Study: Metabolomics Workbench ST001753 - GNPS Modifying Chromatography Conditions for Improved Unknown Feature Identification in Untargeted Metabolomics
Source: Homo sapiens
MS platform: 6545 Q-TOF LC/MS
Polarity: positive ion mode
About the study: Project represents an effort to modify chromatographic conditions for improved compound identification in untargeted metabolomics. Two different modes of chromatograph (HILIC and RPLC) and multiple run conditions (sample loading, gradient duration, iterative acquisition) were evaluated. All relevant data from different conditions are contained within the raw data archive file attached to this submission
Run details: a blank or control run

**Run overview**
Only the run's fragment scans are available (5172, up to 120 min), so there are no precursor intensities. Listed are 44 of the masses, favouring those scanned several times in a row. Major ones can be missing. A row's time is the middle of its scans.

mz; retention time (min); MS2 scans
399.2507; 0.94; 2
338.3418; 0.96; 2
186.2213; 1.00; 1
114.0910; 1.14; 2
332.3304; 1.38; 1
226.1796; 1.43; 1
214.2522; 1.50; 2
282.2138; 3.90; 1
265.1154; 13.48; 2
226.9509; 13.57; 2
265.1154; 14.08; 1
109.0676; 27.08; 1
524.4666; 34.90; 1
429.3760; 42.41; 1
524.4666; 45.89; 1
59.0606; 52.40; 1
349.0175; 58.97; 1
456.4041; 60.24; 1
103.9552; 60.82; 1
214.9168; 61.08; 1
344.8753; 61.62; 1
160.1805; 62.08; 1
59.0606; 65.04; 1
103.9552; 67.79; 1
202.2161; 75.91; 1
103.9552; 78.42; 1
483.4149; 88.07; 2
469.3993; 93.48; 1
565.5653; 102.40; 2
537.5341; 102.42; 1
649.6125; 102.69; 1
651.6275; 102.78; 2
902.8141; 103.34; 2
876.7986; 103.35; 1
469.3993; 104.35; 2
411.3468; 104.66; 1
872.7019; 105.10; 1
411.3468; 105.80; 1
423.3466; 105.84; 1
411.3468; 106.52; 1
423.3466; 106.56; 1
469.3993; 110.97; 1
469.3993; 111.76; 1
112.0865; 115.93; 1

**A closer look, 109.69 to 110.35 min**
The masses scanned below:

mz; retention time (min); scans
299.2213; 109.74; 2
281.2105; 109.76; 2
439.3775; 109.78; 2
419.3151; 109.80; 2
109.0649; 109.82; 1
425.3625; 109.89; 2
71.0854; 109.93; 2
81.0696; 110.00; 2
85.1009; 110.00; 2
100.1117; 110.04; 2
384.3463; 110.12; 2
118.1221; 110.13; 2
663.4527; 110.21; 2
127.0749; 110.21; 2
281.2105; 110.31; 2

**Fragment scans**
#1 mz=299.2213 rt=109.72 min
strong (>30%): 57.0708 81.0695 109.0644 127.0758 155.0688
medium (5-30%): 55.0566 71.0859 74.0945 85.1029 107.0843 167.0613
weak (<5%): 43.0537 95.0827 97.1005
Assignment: Likely formula C17H30O4 ([M+H]+, ion C17H31O4+).
Possible structures for C17H30O4 [M+H]+ (probability): 2-(7-methyloctoxycarbonyl)cyclohexane-1-carboxylic acid, CC(C)CCCCCCOC(=O)C1CCCCC1C(=O)O (in silico) 7% | Mono-isononyl-cyclohexane-1,2-dicarboxylate, CCCCC(C)CCCOC(=O)C1CCCCC1C(=O)O 5% | other 88%
Peak formulas, by exact mass: m/z 57.0708 C4H9+ | m/z 71.0859 C5H11+ | m/z 81.0695 C6H9+ | m/z 97.1005 C7H13+ | m/z 109.0644 C7H9O+ (C10H22O3 lost) | m/z 127.0758 C7H11O2+ (C10H20O2 lost)

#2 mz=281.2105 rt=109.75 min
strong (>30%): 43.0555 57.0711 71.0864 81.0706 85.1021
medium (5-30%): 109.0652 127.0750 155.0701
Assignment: Ion formula C17H29O3+; adduct and structure open.
Peak formulas, by exact mass: m/z 71.0864 C5H11+ | m/z 81.0706 C6H9+ | m/z 85.1021 C6H13+ (C11H16O3 lost) | m/z 109.0652 C7H9O+ (C10H20O2 lost) | m/z 127.0750 C7H11O2+ (C10H18O lost) | m/z 155.0701 C8H11O3+ (C9H18 lost)

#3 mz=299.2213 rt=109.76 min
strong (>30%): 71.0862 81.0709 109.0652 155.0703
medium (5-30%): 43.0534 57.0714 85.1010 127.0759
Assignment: Likely formula C17H30O4 ([M+H]+, ion C17H31O4+).
Possible structures for C17H30O4 [M+H]+ (probability): 2-(7-methyloctoxycarbonyl)cyclohexane-1-carboxylic acid, CC(C)CCCCCCOC(=O)C1CCCCC1C(=O)O (in silico) 7% | Mono-isononyl-cyclohexane-1,2-dicarboxylate, CCCCC(C)CCCOC(=O)C1CCCCC1C(=O)O 5% | other 88%
Peak formulas, by exact mass: m/z 43.0534 C3H7+ | m/z 71.0862 C5H11+ | m/z 81.0709 C6H9+ | m/z 85.1010 C6H13+ | m/z 109.0652 C7H9O+ (C10H22O3 lost) | m/z 127.0759 C7H11O2+ (C10H20O2 lost) | m/z 155.0703 C8H11O3+ (C9H20O lost)

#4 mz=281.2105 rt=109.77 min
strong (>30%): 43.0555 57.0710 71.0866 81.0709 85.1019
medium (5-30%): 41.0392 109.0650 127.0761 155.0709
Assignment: Ion formula C17H29O3+; adduct and structure open.
Peak formulas, by exact mass: m/z 41.0392 C3H5+ | m/z 57.0710 C4H9+ | m/z 71.0866 C5H11+ | m/z 81.0709 C6H9+ | m/z 85.1019 C6H13+ (C11H16O3 lost) | m/z 109.0650 C7H9O+ (C10H20O2 lost) | m/z 127.0761 C7H11O2+ (C10H18O lost) | m/z 155.0709 C8H11O3+ (C9H18 lost)

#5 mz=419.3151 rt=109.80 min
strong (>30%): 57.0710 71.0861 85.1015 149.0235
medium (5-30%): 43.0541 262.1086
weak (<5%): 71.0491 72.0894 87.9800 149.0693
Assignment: Neutral formula C26H42O4 ([M+H]+); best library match Bis(3,5,5-trimethylhexyl) phthalate, SMILES CC(CCOC(=O)c1ccccc1C(=O)OCCC(C)CC(C)(C)C)CC(C)(C)C. The spectrum does not separate it from Maxacalcitol (C=C1C(=CC=C2CCCC3(C)C2CCC3C(C)OCCC(C)(C)O)CC(O)CC1O).
Peak formulas, by exact mass: m/z 43.0541 C3H7+ | m/z 57.0710 C4H9+ | m/z 71.0861 C5H11+ | m/z 85.1015 C6H13+ | m/z 149.0235 C8H5O3+

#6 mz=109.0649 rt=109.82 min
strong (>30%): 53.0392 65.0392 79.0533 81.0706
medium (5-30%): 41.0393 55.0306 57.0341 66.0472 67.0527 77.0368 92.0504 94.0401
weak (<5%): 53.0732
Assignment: Tentative composition C7H9O+.
Peak formulas, by exact mass: m/z 41.0393 C3H5+ (C4H4O lost) | m/z 53.0392 C4H5+ (C3H4O lost) | m/z 57.0341 C3H5O+ (C4H4 lost) | m/z 65.0392 C5H5+ (C2H4O lost) | m/z 79.0533 C6H7+ (CH2O lost) | m/z 81.0706 C6H9+ (CO lost)

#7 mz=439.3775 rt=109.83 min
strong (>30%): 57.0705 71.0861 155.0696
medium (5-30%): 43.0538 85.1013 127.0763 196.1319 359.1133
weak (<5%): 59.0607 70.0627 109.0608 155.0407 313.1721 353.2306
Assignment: Likely formula C27H50O4 ([M+H]+, ion C27H51O4+). Likely class: Fatty Acyls.
Possible structures for C27H50O4 [M+H]+ (probability): CC(C)CCCCCCCOC(=O)C1CCCCC1C(=O)OCCCCCCC(C)C (in silico) 10% | CC(C)CCCCCCCCOC(=O)C1CCCCC1C(=O)OCCCCCC(C)C 8% | CC(C)CCCCCCCCCOC(=O)C1CCCCC1C(=O)OCCCCC(C)C 7% | CC(C)CCCCCCCCCCOC(=O)C1CCCCC1C(=O)OCCCC(C)C 5% | CCCCCCCOC(=O)C1CCCCC1C(=O)OCCCCCCCCCC(C)C 3% | other 67%
Peak formulas, by exact mass: m/z 43.0538 C3H7+ | m/z 57.0705 C4H9+ | m/z 71.0861 C5H11+ | m/z 85.1013 C6H13+ | m/z 127.0763 C7H11O2+ | m/z 155.0696 C8H11O3+

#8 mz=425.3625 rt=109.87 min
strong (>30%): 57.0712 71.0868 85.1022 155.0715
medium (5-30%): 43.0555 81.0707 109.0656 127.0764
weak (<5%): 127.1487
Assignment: DINCH, C26H48O4, [M+H]+, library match (level 2). SMILES C(CCCCCC(C)C)OC(=O)C1CCCCC1C(=O)OCCCCCCC(C)C.
Peak formulas, by exact mass: m/z 81.0707 C6H9+ | m/z 85.1022 C6H13+ (*CCCC(C)C) | m/z 109.0656 C7H9O+ | m/z 127.0764 C7H11O2+ | m/z 127.1487 C9H19+ (*CCCCCCC(C)C) | m/z 155.0715 C8H11O3+

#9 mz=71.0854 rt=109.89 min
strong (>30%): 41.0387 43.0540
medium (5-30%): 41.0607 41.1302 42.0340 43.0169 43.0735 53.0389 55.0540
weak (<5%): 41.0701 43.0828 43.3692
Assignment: Ion formula C5H11+; adduct and structure open. This scan alone may not settle the call.
Peak formulas, by exact mass: m/z 41.0387 C3H5+ (C2H6 lost) | m/z 43.0540 C3H7+ (C2H4 lost) | m/z 55.0540 C4H7+ (CH4 lost)

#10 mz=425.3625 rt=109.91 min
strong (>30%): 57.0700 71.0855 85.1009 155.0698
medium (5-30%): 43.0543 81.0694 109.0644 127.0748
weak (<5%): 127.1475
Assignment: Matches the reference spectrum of DINCH. Formula C26H48O4, ion [M+H]+, structure CC(C)CCCCCCOC(=O)C1CCCCC1C(=O)OCCCCCCC(C)C.
Peak formulas, by exact mass: m/z 57.0700 C4H9+ (*CC(C)C) | m/z 71.0855 C5H11+ (*CCC(C)C) | m/z 81.0694 C6H9+ | m/z 85.1009 C6H13+ (*CCCC(C)C) | m/z 109.0644 C7H9O+ | m/z 127.0748 C7H11O2+ | m/z 127.1475 C9H19+ (*CCCCCCC(C)C) | m/z 155.0698 C8H11O3+

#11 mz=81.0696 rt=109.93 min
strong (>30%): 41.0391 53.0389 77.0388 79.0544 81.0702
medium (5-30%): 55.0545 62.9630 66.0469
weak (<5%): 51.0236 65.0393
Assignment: Tentative composition C6H9+.
Peak formulas, by exact mass: m/z 41.0391 C3H5+ (C3H4 lost) | m/z 53.0389 C4H5+ (C2H4 lost) | m/z 55.0545 C4H7+ (C2H2 lost) | m/z 81.0702 C6H9+ (precursor)

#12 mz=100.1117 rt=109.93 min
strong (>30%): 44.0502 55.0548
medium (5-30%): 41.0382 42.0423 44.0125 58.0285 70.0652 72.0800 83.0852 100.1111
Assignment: Likely formula C6H13N ([M+H]+, ion C6H14N+).
Possible structures for C6H13N [M+H]+ (probability): CC1CCCCN1 13% | Cyclohexylamine, NC1CCCCC1 6% | 2,5-dimethylpyrrolidine, CC1CCC(C)N1 3% | other 78%
Peak formulas, by exact mass: m/z 41.0382 C3H5+ (C3H9N lost) | m/z 44.0502 C2H6N+ (C4H8 lost) | m/z 55.0548 C4H7+ (C2H7N lost) | m/z 70.0652 C4H8N+ (C2H6 lost) | m/z 72.0800 C4H10N+ (C2H4 lost) | m/z 83.0852 C6H11+ (NH3 lost) | m/z 100.1111 C6H14N+ (precursor)

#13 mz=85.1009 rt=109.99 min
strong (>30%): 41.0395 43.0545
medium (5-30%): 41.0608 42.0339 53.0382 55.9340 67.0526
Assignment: Ion formula C6H13+; adduct and structure open. Possibly formed in the source.
Peak formulas, by exact mass: m/z 41.0395 C3H5+ (C3H8 lost) | m/z 43.0545 C3H7+ (C3H6 lost)

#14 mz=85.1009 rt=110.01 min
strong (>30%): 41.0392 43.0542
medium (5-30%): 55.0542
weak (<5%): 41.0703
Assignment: Ion formula C6H13+; adduct and structure open.
Possible structures for C6H12 [M+H]+ (probability): 4-Methyl-1-pentene, C=CCC(C)C 15% | other 85%
Peak formulas, by exact mass: m/z 41.0392 C3H5+ (C3H8 lost) | m/z 43.0542 C3H7+ (C3H6 lost) | m/z 55.0542 C4H7+ (C2H6 lost)

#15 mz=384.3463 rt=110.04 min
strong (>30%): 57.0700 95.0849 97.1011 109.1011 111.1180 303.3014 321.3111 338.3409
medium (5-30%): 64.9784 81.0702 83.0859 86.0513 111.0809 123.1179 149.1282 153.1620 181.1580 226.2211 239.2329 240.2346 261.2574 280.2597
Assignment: Ion formula C23H46NO3+; adduct and structure open.
Peak formulas, by exact mass: m/z 57.0700 C4H9+ | m/z 81.0702 C6H9+ | m/z 83.0859 C6H11+ | m/z 95.0849 C7H11+ | m/z 97.1011 C7H13+ | m/z 109.1011 C8H13+ | m/z 111.0809 C7H11O+ | m/z 111.1180 C8H15+ | m/z 123.1179 C9H15+ | m/z 181.1580 C12H21O+ | m/z 338.3409 C22H44NO+ (CH2O2 lost)

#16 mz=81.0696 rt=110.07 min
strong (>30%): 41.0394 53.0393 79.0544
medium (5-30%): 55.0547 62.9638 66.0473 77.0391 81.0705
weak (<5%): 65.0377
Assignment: Tentative composition C6H9+.
Peak formulas, by exact mass: m/z 41.0394 C3H5+ (C3H4 lost) | m/z 53.0393 C4H5+ (C2H4 lost) | m/z 55.0547 C4H7+ (C2H2 lost) | m/z 81.0705 C6H9+ (precursor)

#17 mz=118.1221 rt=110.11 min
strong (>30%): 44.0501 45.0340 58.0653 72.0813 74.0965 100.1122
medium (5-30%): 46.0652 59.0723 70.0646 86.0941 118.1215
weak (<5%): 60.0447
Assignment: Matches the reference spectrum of N,N-Diethylethanolamine. Formula C6H15NO, ion [M+H]+, structure CCN(CC)CCO.
Peak formulas, by exact mass: m/z 44.0501 C2H6N+ (C4H10O lost) | m/z 45.0340 C2H5O+ (C4H11N lost) | m/z 46.0652 C2H8N+ (C4H8O lost) | m/z 58.0653 C3H8N+ (C3H8O lost) | m/z 70.0646 C4H8N+ | m/z 72.0813 C4H10N+ (C2H6O lost) | m/z 74.0965 C4H12N+ (C2H4O lost) | m/z 100.1122 C6H14N+ (H2O lost) | m/z 118.1215 C6H16NO+ (precursor)

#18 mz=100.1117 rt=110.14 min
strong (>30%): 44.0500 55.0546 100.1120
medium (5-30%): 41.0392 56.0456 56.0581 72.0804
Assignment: Likely formula C6H13N ([M+H]+, ion C6H14N+).
Possible structures for C6H13N [M+H]+ (probability): CC1CCCCN1 13% | Cyclohexylamine, NC1CCCCC1 6% | 2,5-dimethylpyrrolidine, CC1CCC(C)N1 3% | other 78%
Peak formulas, by exact mass: m/z 41.0392 C3H5+ (C3H9N lost) | m/z 44.0500 C2H6N+ (C4H8 lost) | m/z 55.0546 C4H7+ (C2H7N lost) | m/z 72.0804 C4H10N+ (C2H4 lost) | m/z 100.1120 C6H14N+ (precursor)

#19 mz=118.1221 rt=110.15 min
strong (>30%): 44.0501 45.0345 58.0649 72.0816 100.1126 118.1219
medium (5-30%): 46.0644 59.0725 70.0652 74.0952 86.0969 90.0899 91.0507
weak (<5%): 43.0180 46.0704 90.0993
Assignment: Putatively N,N-Diethylethanolamine (C6H15NO, [M+H]+): CCN(CC)CCO.
Peak formulas, by exact mass: m/z 44.0501 C2H6N+ (C4H10O lost) | m/z 45.0345 C2H5O+ (C4H11N lost) | m/z 46.0644 C2H8N+ (C4H8O lost) | m/z 58.0649 C3H8N+ (C3H8O lost) | m/z 70.0652 C4H8N+ | m/z 72.0816 C4H10N+ (C2H6O lost) | m/z 100.1126 C6H14N+ (H2O lost) | m/z 118.1219 C6H16NO+ (precursor)

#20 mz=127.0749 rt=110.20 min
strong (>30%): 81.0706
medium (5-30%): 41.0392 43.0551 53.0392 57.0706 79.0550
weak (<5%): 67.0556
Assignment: Ion formula C7H11O2+; adduct and structure open.
Peak formulas, by exact mass: m/z 41.0392 C3H5+ (C4H6O2 lost) | m/z 43.0551 C3H7+ (C4H4O2 lost) | m/z 53.0392 C4H5+ (C3H6O2 lost) | m/z 57.0706 C4H9+ (C3H2O2 lost) | m/z 79.0550 C6H7+ (CH4O2 lost) | m/z 81.0706 C6H9+ (CH2O2 lost)

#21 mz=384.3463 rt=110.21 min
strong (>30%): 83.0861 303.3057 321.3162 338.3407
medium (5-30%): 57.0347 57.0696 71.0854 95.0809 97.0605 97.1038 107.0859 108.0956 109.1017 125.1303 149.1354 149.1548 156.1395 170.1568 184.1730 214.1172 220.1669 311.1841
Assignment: Ion formula C23H46NO3+; adduct and structure open.
Peak formulas, by exact mass: m/z 57.0347 C3H5O+ | m/z 57.0696 C4H9+ | m/z 71.0854 C5H11+ | m/z 83.0861 C6H11+ | m/z 107.0859 C8H11+ | m/z 109.1017 C8H13+ | m/z 156.1395 C9H18NO+ | m/z 303.3057 C22H39+ | m/z 321.3162 C22H41O+ (CH5NO2 lost) | m/z 338.3407 C22H44NO+ (CH2O2 lost)

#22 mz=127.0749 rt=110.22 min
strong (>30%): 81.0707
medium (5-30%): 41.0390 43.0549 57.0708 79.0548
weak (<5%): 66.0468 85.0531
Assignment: Ion formula C7H11O2+; adduct and structure open.
Peak formulas, by exact mass: m/z 41.0390 C3H5+ (C4H6O2 lost) | m/z 43.0549 C3H7+ (C4H4O2 lost) | m/z 57.0708 C4H9+ (C3H2O2 lost) | m/z 79.0548 C6H7+ (CH4O2 lost) | m/z 81.0707 C6H9+ (CH2O2 lost)

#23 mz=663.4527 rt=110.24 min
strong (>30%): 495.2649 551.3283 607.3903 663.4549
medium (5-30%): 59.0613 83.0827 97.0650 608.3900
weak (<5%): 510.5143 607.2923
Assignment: Formula C42H63O4P, ion [M+H]+. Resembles Tris(2,4-di-tert-butylphenyl)phosphate (CC(C)(C)c1ccc(OP(=O)(Oc2ccc(C(C)(C)C)cc2C(C)(C)C)Oc2ccc(C(C)(C)C)cc2C(C)(C)C)c(C(C)(C)C)c1) but not peak for peak; possibly an isomer.
Peak formulas, by exact mass: m/z 495.2649 C30H40O4P+ (C12H24 lost) | m/z 551.3283 C34H48O4P+ (C8H16 lost) | m/z 607.3903 C38H56O4P+ (C4H8 lost) | m/z 663.4549 C42H64O4P+ (precursor)

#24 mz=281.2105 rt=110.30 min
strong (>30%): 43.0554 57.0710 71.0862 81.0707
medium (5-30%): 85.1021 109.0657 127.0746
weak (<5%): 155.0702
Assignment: Ion formula C17H29O3+; adduct and structure open.
Peak formulas, by exact mass: m/z 43.0554 C3H7+ | m/z 57.0710 C4H9+ | m/z 71.0862 C5H11+ | m/z 81.0707 C6H9+ | m/z 85.1021 C6H13+ (C11H16O3 lost) | m/z 109.0657 C7H9O+ (C10H20O2 lost) | m/z 127.0746 C7H11O2+ (C10H18O lost) | m/z 155.0702 C8H11O3+ (C9H18 lost)

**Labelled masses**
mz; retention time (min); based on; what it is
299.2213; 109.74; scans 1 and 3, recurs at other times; probably C17H30O4 [M+H]+ (perhaps background, or a peak's tail)
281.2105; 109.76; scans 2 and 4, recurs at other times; C17H29O3+ (perhaps background, or a peak's tail)
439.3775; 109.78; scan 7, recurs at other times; probably C27H50O4 [M+H]+ (perhaps background, or a peak's tail)
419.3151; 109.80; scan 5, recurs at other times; putatively Bis(3,5,5-trimethylhexyl) phthalate or an isomer, C26H42O4 [M+H]+, usually a lab contaminant (perhaps background, or a peak's tail)
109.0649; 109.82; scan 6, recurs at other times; tentatively C7H9O+ (perhaps background, or a peak's tail)
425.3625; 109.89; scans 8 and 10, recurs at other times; putatively DINCH, C26H48O4 [M+H]+, usually a lab contaminant (perhaps background, or a peak's tail)
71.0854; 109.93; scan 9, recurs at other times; probably C5H11+ (perhaps background, or a peak's tail)
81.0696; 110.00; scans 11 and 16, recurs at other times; tentatively C6H9+ (perhaps background, or a peak's tail)
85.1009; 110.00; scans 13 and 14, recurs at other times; probably C6H13+ (perhaps background, or a peak's tail)
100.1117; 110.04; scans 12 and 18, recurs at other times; probably C6H13N [M+H]+ (perhaps background, or a peak's tail)
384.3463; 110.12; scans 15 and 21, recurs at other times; C23H46NO3+ (perhaps background, or a peak's tail)
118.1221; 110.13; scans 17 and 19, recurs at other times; putatively N,N-Diethylethanolamine, C6H15NO [M+H]+, usually a lab contaminant (perhaps background, or a peak's tail)
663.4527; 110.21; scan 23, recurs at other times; tentatively Tris(2,4-di-tert-butylphenyl)phosphate or an isomer, C42H63O4P [M+H]+, usually a lab contaminant (perhaps background, or a peak's tail)
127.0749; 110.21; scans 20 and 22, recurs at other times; C7H11O2+ (perhaps background, or a peak's tail)
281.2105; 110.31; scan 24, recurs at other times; C17H29O3+ (perhaps background, or a peak's tail)